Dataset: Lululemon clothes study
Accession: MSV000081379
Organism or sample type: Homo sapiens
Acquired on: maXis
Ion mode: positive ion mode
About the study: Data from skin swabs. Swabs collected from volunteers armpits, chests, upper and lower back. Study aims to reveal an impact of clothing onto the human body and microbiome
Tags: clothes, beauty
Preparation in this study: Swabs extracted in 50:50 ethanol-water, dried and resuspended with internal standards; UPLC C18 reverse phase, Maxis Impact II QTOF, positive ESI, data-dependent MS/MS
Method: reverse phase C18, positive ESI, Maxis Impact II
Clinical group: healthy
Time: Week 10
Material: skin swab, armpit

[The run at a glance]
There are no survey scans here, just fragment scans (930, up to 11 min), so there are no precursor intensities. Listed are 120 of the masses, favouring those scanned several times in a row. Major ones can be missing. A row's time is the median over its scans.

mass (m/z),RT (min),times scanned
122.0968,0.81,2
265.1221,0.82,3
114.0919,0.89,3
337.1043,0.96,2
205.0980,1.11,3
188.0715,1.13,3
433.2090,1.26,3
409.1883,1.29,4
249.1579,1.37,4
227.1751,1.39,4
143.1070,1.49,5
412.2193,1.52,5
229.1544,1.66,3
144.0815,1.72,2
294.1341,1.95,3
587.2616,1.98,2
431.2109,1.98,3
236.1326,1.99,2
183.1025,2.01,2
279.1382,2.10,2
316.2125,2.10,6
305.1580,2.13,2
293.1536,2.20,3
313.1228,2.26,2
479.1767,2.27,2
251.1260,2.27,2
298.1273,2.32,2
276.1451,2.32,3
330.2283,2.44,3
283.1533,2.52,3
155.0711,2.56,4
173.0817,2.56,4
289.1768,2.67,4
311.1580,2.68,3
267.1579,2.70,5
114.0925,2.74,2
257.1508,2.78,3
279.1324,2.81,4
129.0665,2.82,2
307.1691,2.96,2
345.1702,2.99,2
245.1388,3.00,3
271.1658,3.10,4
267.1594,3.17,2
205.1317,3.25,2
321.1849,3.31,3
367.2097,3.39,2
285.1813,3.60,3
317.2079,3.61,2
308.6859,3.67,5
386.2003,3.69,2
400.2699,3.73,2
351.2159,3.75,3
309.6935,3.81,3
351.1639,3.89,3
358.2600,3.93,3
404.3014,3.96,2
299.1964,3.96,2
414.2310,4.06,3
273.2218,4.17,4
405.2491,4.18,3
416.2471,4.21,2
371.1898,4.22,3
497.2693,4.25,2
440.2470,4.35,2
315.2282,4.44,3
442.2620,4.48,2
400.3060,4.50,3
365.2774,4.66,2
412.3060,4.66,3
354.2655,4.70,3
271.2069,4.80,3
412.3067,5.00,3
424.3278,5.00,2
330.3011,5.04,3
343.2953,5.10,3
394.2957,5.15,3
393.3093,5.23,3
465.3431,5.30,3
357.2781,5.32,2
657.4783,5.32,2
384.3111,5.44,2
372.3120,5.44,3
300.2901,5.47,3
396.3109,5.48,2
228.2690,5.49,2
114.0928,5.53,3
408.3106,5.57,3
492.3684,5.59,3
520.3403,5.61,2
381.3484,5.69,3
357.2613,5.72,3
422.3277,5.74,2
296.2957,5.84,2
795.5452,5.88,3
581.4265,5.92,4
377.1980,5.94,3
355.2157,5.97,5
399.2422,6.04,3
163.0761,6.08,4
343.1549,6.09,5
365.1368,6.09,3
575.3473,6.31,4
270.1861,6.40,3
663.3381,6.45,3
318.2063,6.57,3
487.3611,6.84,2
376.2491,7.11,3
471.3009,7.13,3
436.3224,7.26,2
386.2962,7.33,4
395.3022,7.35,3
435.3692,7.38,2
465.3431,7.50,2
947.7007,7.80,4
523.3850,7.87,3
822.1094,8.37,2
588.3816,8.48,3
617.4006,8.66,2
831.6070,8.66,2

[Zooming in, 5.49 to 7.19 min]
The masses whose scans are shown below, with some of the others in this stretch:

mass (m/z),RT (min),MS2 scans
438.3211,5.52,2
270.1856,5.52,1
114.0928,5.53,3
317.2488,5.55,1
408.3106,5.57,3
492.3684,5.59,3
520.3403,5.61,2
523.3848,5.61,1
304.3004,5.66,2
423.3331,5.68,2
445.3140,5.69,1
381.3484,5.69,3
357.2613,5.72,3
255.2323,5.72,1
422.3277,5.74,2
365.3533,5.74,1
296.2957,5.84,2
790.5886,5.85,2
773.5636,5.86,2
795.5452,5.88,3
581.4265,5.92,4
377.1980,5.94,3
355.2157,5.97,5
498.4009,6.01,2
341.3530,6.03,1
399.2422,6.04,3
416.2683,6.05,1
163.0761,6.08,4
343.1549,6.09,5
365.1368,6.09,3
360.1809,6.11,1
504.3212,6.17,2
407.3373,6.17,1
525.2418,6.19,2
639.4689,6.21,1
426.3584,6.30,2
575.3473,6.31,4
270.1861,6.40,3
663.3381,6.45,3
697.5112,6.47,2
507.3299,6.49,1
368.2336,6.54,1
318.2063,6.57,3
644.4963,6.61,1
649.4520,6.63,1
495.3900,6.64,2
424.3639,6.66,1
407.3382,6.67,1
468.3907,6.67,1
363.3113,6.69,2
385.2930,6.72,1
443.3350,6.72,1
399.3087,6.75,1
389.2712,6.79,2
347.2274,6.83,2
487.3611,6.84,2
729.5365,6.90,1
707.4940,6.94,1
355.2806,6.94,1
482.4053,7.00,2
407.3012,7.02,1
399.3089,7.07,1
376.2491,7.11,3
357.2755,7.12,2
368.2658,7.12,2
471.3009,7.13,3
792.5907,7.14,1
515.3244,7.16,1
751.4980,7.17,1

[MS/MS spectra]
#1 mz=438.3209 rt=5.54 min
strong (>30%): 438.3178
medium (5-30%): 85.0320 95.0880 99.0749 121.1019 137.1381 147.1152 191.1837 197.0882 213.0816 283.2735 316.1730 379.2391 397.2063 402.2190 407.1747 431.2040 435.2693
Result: Tentative composition C25H44NO5+. This scan alone may not settle the call. Some main peaks are unassigned, so the spectrum may be mixed.

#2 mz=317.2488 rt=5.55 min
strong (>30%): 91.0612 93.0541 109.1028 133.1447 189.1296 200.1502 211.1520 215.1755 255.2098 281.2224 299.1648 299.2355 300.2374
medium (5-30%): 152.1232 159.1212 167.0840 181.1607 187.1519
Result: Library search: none. No confident formula. Small ions: 133.1447 C5H17N4+, 109.1028 C8H13+, 93.0541 C3H9O3+.

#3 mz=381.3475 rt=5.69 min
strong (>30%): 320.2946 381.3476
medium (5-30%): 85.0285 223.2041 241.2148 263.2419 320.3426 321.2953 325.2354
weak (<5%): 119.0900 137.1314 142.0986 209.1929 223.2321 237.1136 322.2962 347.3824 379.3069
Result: Tentative composition C23H45N2O2+. This scan alone may not settle the call. Confidence 0.78.
Peak formulas, by exact mass:
  381.3476 = C23H45N2O2+ (precursor)
  320.2946 = C21H38NO+ (loss of C2H7NO)
  241.2148 = C15H29O2+
  223.2041 = C15H27O+
  137.1314 = C10H17+
  85.0285 = C4H5O2+

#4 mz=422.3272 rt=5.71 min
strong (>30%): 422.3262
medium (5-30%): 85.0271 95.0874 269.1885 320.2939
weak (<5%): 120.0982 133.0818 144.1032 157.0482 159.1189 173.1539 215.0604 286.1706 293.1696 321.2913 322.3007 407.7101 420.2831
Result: Tentative composition C25H44NO4+. This spectrum alone may not be enough to confirm it.

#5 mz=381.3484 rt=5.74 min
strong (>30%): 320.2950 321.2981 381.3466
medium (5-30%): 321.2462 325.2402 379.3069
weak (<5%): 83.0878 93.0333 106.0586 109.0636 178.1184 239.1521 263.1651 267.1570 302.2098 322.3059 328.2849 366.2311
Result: Tentative composition C23H45N2O2+. This scan alone may not settle the call. Confidence 0.77.
Peak formulas, by exact mass:
  381.3466 = C23H45N2O2+ (precursor)
  320.2950 = C21H38NO+ (loss of C2H7NO)
  109.0636 = C7H9O+
  93.0333 = C6H5O+

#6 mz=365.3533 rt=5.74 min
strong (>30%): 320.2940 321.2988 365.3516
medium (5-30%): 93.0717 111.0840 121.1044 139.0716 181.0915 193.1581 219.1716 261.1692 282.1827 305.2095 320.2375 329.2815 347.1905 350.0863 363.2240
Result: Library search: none. No confident formula. Neutral losses: C2H7N to 320.2940. Small ions: 93.0717 C7H9+.

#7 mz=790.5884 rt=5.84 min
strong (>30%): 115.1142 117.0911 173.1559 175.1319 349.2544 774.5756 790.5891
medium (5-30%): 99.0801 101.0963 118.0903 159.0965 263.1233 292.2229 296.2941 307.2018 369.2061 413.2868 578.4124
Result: Tentative composition C39H84NO14+. Another ion of the same compound would help confirm this. Confidence 0.67.
Peak formulas, by exact mass:
  790.5891 = C39H84NO14+ (precursor)
  369.2061 = C23H29O4+
  349.2544 = C25H33O+
  296.2941 = C19H38NO+
  175.1319 = C9H19O3+
  117.0911 = C6H13O2+
  101.0963 = C6H13O+
  99.0801 = C6H11O+

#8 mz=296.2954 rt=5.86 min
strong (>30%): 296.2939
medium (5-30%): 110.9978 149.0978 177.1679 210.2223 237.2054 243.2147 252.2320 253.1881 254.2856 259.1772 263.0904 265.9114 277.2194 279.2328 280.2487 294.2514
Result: Tentative composition C19H38NO+. May be an in-source fragment. Some main peaks are unassigned, so the spectrum may be mixed.

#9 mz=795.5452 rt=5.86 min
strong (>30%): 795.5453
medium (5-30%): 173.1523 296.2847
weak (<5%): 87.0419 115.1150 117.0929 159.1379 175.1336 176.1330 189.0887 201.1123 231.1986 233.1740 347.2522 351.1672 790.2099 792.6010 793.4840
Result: [M+Na]+ of C39H80O14; best candidate, uncertain: CC(O)COC(C)COC(C)COC(C)COC(C)COC(C)COC(C)COC(C)COC(C)COC(C)COC(C)COC(C)COC(C)CO. Another ion of the same compound would help confirm this. Confidence 0.61.
Peak formulas, by exact mass:
  795.5453 = C39H80NaO14+ (precursor)
  351.1672 = C15H27O9+
  233.1740 = C12H25O4+
  201.1123 = C10H17O4+
  175.1336 = C9H19O3+
  173.1523 = C10H21O2+
  159.1379 = C9H19O2+
  117.0929 = C6H13O2+

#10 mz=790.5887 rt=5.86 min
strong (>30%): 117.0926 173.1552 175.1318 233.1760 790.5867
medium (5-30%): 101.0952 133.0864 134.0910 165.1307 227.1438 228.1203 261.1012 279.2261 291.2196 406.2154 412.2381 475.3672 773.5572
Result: Appears at about the same time as scan 9, and together they fit one molecule, C39H80O14, as [M+Na]+ there and [M+NH4]+ here. So this ion is probably C39H84NO14+.
Peak formulas, by exact mass:
  790.5867 = C39H84NO14+ (precursor)
  773.5572 = C39H81O14+ (loss of NH3)
  233.1760 = C12H25O4+
  227.1438 = C16H19O+
  175.1318 = C9H19O3+
  173.1552 = C10H21O2+
  133.0864 = C6H13O3+
  117.0926 = C6H13O2+
  101.0952 = C6H13O+

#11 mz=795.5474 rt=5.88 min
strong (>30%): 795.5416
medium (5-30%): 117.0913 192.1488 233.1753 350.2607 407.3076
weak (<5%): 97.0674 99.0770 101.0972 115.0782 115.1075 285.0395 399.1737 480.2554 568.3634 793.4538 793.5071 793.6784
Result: [M+Na]+ of C39H80O14; best candidate, uncertain: CC(O)COC(C)COC(C)COC(C)COC(C)COC(C)COC(C)COC(C)COC(C)COC(C)COC(C)COC(C)COC(C)CO. Another ion of the same compound would help confirm this. Confidence 0.60.
Peak formulas, by exact mass:
  795.5416 = C39H80NaO14+ (precursor)
  233.1753 = C12H25O4+
  117.0913 = C6H13O2+
  101.0972 = C6H13O+

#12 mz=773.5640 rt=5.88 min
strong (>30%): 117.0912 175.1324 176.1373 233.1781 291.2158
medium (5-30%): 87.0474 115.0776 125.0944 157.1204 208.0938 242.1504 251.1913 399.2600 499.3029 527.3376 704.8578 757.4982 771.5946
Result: Comes out with scan 9, and the two masses fit one molecule, C39H80O14, as [M+Na]+ there and [M+H]+ here. That would make the ion C39H81O14+.

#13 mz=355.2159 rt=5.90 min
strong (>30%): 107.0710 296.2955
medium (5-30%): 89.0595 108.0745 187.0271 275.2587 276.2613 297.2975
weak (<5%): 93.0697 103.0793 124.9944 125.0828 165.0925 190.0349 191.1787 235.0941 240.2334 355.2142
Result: Likely 2-(2-dodecoxyethoxy)ethyl hydrogen sulfate, CCCCCCCCCCCCOCCOCCOS(=O)(=O)O or a close isomer (C16H34O6S, [M+H]+). This scan alone may not settle the call. Confidence 0.71.
Peak formulas, by exact mass:
  355.2142 = C16H35O6S+ (precursor)
  275.2587 = C16H35O3+ (loss of SO3)
  187.0271 = C4H11O6S+
  107.0710 = C4H11O3+
  89.0595 = C4H9O2+

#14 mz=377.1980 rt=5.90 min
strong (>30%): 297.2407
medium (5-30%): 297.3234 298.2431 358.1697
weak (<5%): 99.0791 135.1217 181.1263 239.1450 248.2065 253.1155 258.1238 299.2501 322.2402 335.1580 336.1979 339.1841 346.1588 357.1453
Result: Comes out with scan 13, and together they fit one molecule, C16H34O6S, as [M+H]+ there and [M+Na]+ here. The ion is then C16H34NaO6S+.
Possible structures for C16H34O6S [M+Na]+ (probability):
  0.46 2-(2-dodecoxyethoxy)ethyl hydrogen sulfate, CCCCCCCCCCCCOCCOCCOS(=O)(=O)O
  0.54 something else
Peak formulas, by exact mass:
  297.2407 = C16H34NaO3+ (loss of SO3)

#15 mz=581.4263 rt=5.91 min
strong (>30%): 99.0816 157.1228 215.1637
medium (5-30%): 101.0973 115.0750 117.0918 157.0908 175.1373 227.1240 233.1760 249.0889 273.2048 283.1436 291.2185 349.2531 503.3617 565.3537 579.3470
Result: Tentative composition C30H61O10+. Confidence 0.58.
Possible structures (probability):
  0.21 PPG (10), CC(O)COC(C)COC(C)COC(C)COC(C)COC(C)COC(C)COC(C)COC(C)COC(C)CO as [M+H-H2O]+
  0.06 CCC(C)(C)C(=O)OC(C)COC(C)COC(C)COC(C)COC(C)COC(C)COC(C)COC(C)CO as [M+H]+
  0.05 CCC(C)(C)C(=O)OCC(C)OCC(C)OCC(C)OCC(C)OCC(C)OCC(C)OCC(C)OCC(C)O as [M+H]+
  0.68 something else
Peak formulas, by exact mass:
  503.3617 = C27H51O8+
  291.2185 = C15H31O5+
  273.2048 = C15H29O4+
  233.1760 = C12H25O4+
  215.1637 = C12H23O3+
  157.1228 = C9H17O2+
  117.0918 = C6H13O2+
  115.0750 = C6H11O2+
  101.0973 = C6H13O+
  99.0816 = C6H11O+

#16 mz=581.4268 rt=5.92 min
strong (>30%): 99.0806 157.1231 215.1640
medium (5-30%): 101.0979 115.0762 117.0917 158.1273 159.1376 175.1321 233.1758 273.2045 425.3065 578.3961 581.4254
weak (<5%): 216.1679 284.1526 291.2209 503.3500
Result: C30H61O10+; most likely C30H60O10 as [M+H]+. No structure assigned. Confidence 0.83. Likely class: Organooxygen compounds.
Possible structures (probability):
  0.13 C=CCOCC(C)OCC(C)OCC(C)OCC(C)OCC(C)OCC(C)OCC(C)OCC(C)OCC(C)O as [M+H]+ (in silico)
  0.04 C=CCOC(C)COC(C)COC(C)COC(C)COC(C)COC(C)COC(C)COC(C)COC(C)CO as [M+H]+ (in silico)
  0.03 PPG (10), CC(O)COC(C)COC(C)COC(C)COC(C)COC(C)COC(C)COC(C)COC(C)COC(C)CO as [M+H-H2O]+
  0.80 something else
Peak formulas, by exact mass:
  581.4254 = C30H61O10+ (precursor)
  425.3065 = C21H45O8+
  273.2045 = C15H29O4+
  233.1758 = C12H25O4+
  215.1640 = C12H23O3+
  175.1321 = C9H19O3+
  159.1376 = C9H19O2+
  157.1231 = C9H17O2+
  117.0917 = C6H13O2+
  115.0762 = C6H11O2+
  101.0979 = C6H13O+
  99.0806 = C6H11O+

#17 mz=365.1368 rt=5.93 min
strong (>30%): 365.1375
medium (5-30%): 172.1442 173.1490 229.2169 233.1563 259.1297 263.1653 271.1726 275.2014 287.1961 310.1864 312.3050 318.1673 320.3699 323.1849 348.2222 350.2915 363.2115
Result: Ion formula C20H22NaO5+; adduct and structure open. Another ion of the same compound would help confirm this.

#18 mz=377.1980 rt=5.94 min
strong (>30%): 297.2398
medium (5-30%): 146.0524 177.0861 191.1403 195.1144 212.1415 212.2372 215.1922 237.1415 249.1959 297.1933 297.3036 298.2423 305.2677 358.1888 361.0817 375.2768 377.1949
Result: Elutes with scan 13, and the two masses fit one molecule, C16H34O6S, as [M+H]+ there and [M+Na]+ here. So this ion is probably C16H34NaO6S+.
Possible structures for C16H34O6S [M+Na]+ (probability):
  0.33 2-(2-dodecoxyethoxy)ethyl hydrogen sulfate, CCCCCCCCCCCCOCCOCCOS(=O)(=O)O
  0.67 something else
Peak formulas, by exact mass:
  377.1949 = C16H34NaO6S+ (precursor)
  297.2398 = C16H34NaO3+ (loss of SO3)

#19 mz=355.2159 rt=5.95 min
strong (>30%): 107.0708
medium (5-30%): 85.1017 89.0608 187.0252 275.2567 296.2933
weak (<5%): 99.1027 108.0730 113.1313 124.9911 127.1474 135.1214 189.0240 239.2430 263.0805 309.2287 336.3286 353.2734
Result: Likely 2-(2-dodecoxyethoxy)ethyl hydrogen sulfate, CCCCCCCCCCCCOCCOCCOS(=O)(=O)O or a close isomer (C16H34O6S, [M+H]+). Confidence 0.72. Likely class: Organic sulfuric acids and derivatives.
Peak formulas, by exact mass:
  275.2567 = C16H35O3+ (loss of SO3)
  113.1313 = C8H17+
  107.0708 = C4H11O3+
  89.0608 = C4H9O2+
  85.1017 = C6H13+

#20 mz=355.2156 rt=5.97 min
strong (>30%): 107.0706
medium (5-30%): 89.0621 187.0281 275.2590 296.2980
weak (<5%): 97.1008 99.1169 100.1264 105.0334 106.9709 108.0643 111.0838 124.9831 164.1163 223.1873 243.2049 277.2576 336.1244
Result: Likely 2-(2-dodecoxyethoxy)ethyl hydrogen sulfate, CCCCCCCCCCCCOCCOCCOS(=O)(=O)O or a close isomer (C16H34O6S, [M+H]+). Confidence 0.71. Likely class: Organic sulfuric acids and derivatives.
Peak formulas, by exact mass:
  275.2590 = C16H35O3+ (loss of SO3)
  187.0281 = C4H11O6S+
  107.0706 = C4H11O3+

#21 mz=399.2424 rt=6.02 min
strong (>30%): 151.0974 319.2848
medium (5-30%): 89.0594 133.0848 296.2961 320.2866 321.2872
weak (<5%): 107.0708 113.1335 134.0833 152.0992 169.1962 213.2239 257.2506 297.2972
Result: [M+H]+ of C18H38O7S; a weak lead is 2-[2-(2-dodecoxyethoxy)ethoxy]ethyl hydrogen sulfate, CCCCCCCCCCCCOCCOCCOCCOS(=O)(=O)O or something close to it. Confidence 0.54.
Peak formulas, by exact mass:
  319.2848 = C18H39O4+ (loss of SO3)
  257.2506 = C16H33O2+
  169.1962 = C12H25+
  151.0974 = C6H15O4+
  133.0848 = C6H13O3+
  107.0708 = C4H11O3+
  89.0594 = C4H9O2+

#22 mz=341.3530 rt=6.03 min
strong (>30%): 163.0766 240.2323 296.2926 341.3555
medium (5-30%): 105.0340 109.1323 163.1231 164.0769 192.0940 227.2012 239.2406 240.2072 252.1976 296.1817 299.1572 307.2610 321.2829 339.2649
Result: Ion formula C21H45N2O+; adduct and structure open. This scan alone may not settle the call.

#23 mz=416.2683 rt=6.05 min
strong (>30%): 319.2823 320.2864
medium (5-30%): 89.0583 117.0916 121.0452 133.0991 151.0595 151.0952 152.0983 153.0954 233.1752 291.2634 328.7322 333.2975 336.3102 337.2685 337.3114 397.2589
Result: Comes out with scan 21, and the two masses fit one molecule, C18H38O7S, as [M+H]+ there and [M+NH4]+ here. [M+NH4]+ of C18H38O7S; a weak lead is 2-[2-(2-dodecoxyethoxy)ethoxy]ethyl hydrogen sulfate, CCCCCCCCCCCCOCCOCCOCCOS(=O)(=O)O or something close to it. This scan alone may not settle the call. Confidence 0.52.
Peak formulas, by exact mass:
  319.2823 = C18H39O4+ (loss of H3NO3S)
  233.1752 = C12H25O4+
  151.0952 = C6H15O4+
  117.0916 = C6H13O2+
  89.0583 = C4H9O2+

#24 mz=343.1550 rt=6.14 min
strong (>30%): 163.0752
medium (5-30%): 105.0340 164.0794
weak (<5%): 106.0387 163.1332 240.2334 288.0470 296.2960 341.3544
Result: Likely Di(propylene glycol) dibenzoate, CC(COCC(C)OC(=O)c1ccccc1)OC(=O)c1ccccc1 or a close isomer (C20H22O5, [M+H]+). This scan alone may not settle the call. Confidence 0.70.
Possible structures for C20H22O5 [M+H]+ (probability):
  0.44 Di(propylene glycol) dibenzoate, CC(COCC(C)OC(=O)c1ccccc1)OC(=O)c1ccccc1
  0.08 3-(3-benzoyloxypropoxy)propyl benzoate, O=C(OCCCOCCCOC(=O)c1ccccc1)c1ccccc1
  0.07 2-(2-benzoyloxypropoxy)propyl benzoate, CC(COC(=O)c1ccccc1)OCC(C)OC(=O)c1ccccc1
  0.41 something else
Peak formulas, by exact mass:
  163.0752 = C10H11O2+
  105.0340 = C7H5O+

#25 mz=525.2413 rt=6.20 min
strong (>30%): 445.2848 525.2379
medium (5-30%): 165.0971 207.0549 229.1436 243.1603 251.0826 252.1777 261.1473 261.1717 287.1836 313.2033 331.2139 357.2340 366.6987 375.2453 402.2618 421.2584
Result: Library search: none. No confident formula. Neutral losses: SO3 to 445.2848.

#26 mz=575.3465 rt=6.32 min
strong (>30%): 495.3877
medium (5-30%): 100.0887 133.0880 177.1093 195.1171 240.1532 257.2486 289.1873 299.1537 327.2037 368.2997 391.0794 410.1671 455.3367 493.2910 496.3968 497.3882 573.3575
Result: Tentative composition C26H55O11S+. Another ion of the same compound would help confirm this. Confidence 0.72.
Peak formulas, by exact mass:
  495.3877 = C26H55O8+ (loss of SO3)
  327.2037 = C14H31O8+
  299.1537 = C12H27O6S+
  257.2486 = C16H33O2+
  195.1171 = C15H15+

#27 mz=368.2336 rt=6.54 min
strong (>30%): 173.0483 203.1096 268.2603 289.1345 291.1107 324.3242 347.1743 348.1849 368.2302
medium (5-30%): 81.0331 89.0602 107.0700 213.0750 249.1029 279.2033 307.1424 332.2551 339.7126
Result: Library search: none. No confident formula. Neutral losses: HCl to 332.2551. Small ions: 107.0700 C4H11O3+, 89.0602 C4H9O2+. Commonly read as 89.0602 (polyethylene glycol unit), though other structures fit.

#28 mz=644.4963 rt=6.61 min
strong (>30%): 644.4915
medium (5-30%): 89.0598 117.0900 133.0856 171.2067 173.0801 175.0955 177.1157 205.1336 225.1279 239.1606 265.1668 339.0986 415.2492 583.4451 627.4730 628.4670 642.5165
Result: Tentative composition C32H70NO11+. Confidence 0.75.
Peak formulas, by exact mass:
  644.4915 = C32H70NO11+ (precursor)
  628.4670 = C31H66NO11+ (loss of CH4)
  627.4730 = C32H67O11+ (loss of NH3)
  583.4451 = C30H63O10+ (loss of C2H7NO)
  415.2492 = C18H39O10+
  265.1668 = C12H25O6+
  225.1279 = C16H17O+
  175.0955 = C8H15O4+
  173.0801 = C8H13O4+
  133.0856 = C6H13O3+
  117.0900 = C6H13O2+
  89.0598 = C4H9O2+

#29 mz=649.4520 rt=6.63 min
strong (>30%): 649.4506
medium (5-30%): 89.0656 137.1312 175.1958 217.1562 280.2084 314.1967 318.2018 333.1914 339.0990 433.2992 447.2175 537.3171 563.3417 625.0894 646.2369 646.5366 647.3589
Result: Tentative composition C32H66NaO11+. Another ion of the same compound would help confirm this.

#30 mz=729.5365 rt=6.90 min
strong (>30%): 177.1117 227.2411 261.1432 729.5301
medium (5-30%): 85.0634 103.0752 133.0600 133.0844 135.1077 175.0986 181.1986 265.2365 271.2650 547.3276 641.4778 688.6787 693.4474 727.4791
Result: Tentative composition C37H77O13+. Another ion of the same compound would help confirm this. Some main peaks are unassigned, so the spectrum may be mixed.

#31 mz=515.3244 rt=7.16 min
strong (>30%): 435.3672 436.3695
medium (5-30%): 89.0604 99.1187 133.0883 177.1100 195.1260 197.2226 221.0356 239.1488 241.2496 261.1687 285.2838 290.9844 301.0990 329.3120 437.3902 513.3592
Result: Tentative composition C24H51O9S+. This scan alone may not settle the call.

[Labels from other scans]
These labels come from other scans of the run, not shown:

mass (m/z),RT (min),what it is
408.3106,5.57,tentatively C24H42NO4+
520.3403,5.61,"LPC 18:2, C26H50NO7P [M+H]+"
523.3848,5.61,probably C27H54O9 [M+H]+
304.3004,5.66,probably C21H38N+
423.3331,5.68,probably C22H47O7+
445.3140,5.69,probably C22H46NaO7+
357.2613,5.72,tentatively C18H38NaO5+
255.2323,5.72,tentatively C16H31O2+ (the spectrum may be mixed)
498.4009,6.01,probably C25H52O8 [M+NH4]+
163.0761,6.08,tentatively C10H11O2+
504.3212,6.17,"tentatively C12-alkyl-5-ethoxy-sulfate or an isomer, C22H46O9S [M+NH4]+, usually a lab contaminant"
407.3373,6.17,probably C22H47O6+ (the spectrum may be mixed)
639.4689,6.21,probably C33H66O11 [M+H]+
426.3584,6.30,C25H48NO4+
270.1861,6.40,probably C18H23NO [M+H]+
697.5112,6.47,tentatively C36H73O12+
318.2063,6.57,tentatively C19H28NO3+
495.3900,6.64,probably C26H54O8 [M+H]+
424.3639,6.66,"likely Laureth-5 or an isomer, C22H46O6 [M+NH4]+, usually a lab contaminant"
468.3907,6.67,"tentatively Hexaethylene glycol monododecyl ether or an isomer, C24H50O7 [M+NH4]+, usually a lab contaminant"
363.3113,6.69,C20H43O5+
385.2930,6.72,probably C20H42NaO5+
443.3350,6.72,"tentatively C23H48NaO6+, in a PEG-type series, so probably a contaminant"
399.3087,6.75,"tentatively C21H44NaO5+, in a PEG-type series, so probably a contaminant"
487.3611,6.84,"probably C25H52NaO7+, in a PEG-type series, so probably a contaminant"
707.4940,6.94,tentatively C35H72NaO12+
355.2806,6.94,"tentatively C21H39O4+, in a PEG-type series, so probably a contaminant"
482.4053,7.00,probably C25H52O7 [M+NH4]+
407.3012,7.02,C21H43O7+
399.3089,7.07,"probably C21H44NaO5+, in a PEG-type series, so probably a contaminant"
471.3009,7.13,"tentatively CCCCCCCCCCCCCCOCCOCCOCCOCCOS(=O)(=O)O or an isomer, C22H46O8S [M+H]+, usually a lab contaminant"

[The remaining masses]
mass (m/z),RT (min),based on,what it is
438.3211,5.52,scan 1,tentatively C25H44NO5+ (the spectrum may be mixed)
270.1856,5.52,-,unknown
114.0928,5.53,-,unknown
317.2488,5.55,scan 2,unknown
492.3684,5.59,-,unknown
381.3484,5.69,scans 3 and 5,tentatively C23H45N2O2+
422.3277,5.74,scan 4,tentatively C25H44NO4+
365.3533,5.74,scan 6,unknown
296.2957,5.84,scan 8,tentatively C19H38NO+ (the spectrum may be mixed)
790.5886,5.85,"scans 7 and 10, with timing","probably [M+NH4]+ of the molecule that gives 795.5452 (C39H80O14), usually a lab contaminant"
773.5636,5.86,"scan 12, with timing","probably [M+H]+ of the molecule that gives 795.5452 (C39H80O14), usually a lab contaminant"
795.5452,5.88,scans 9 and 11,"tentatively CC(O)COC(C)COC(C)COC(C)COC(C)COC(C)COC(C)COC(C)COC(C)COC(C)COC(C)COC(C)COC(C)CO, C39H80O14 [M+Na]+, usually a lab contaminant"
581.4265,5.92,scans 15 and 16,probably C30H60O10 [M+H]+
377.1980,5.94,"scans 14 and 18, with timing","probably [M+Na]+ of the molecule that gives 355.2157 (likely 2-(2-dodecoxyethoxy)ethyl hydrogen sulfate or an isomer), usually a lab contaminant"
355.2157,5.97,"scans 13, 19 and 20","likely 2-(2-dodecoxyethoxy)ethyl hydrogen sulfate or an isomer, C16H34O6S [M+H]+, usually a lab contaminant"
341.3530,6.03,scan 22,probably C21H45N2O+
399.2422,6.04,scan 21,"tentatively 2-[2-(2-dodecoxyethoxy)ethoxy]ethyl hydrogen sulfate or an isomer, C18H38O7S [M+H]+, usually a lab contaminant"
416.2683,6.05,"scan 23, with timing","probably [M+NH4]+ of the molecule that gives 399.2422 (C18H38O7S), usually a lab contaminant"
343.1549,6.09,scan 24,"likely Di(propylene glycol) dibenzoate or an isomer, C20H22O5 [M+H]+, usually a lab contaminant"
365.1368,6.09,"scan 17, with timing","probably [M+Na]+ of the molecule that gives 343.1549 (likely Di(propylene glycol) dibenzoate or an isomer), usually a lab contaminant"
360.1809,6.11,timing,"probably [M+NH4]+ of the molecule that gives 343.1549 (likely Di(propylene glycol) dibenzoate or an isomer), usually a lab contaminant"
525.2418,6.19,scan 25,unknown
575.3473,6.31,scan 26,tentatively C26H55O11S+
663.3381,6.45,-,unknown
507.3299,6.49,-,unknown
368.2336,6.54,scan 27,unknown
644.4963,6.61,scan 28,tentatively C32H70NO11+
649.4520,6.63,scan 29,tentatively C32H66NaO11+
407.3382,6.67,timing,"probably [M+H]+ of the molecule that gives 424.3639 (likely Laureth-5 or an isomer), usually a lab contaminant"
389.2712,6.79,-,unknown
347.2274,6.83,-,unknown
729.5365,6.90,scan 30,tentatively C37H77O13+ (the spectrum may be mixed)
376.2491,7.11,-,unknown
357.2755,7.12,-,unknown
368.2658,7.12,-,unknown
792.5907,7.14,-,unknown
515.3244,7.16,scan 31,tentatively C24H51O9S+
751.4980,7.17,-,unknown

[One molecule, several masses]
- At 5.88 min, 3 masses probably come from one molecule, tentatively CC(O)COC(C)COC(C)COC(C)COC(C)COC(C)COC(C)COC(C)COC(C)COC(C)COC(C)COC(C)COC(C)CO (C39H80O14), usually a lab contaminant: 795.5452 [M+Na]+, 773.5636 [M+H]+ and 790.5886 [M+NH4]+.
- At 5.97 min, 2 masses probably come from one molecule, likely 2-(2-dodecoxyethoxy)ethyl hydrogen sulfate or an isomer (C16H34O6S), usually a lab contaminant: 355.2157 [M+H]+ and 377.1980 [M+Na]+.
- At 6.04 min, 2 masses probably come from one molecule, tentatively 2-[2-(2-dodecoxyethoxy)ethoxy]ethyl hydrogen sulfate or an isomer (C18H38O7S), usually a lab contaminant: 399.2422 [M+H]+ and 416.2683 [M+NH4]+.
- At 6.09 min, 3 masses probably come from one molecule, likely Di(propylene glycol) dibenzoate or an isomer (C20H22O5), usually a lab contaminant: 343.1549 [M+H]+, 365.1368 [M+Na]+ and 360.1809 [M+NH4]+.
- At 6.66 min, 2 masses probably come from one molecule, likely Laureth-5 or an isomer (C22H46O6), usually a lab contaminant: 424.3639 [M+NH4]+ and 407.3382 [M+H]+.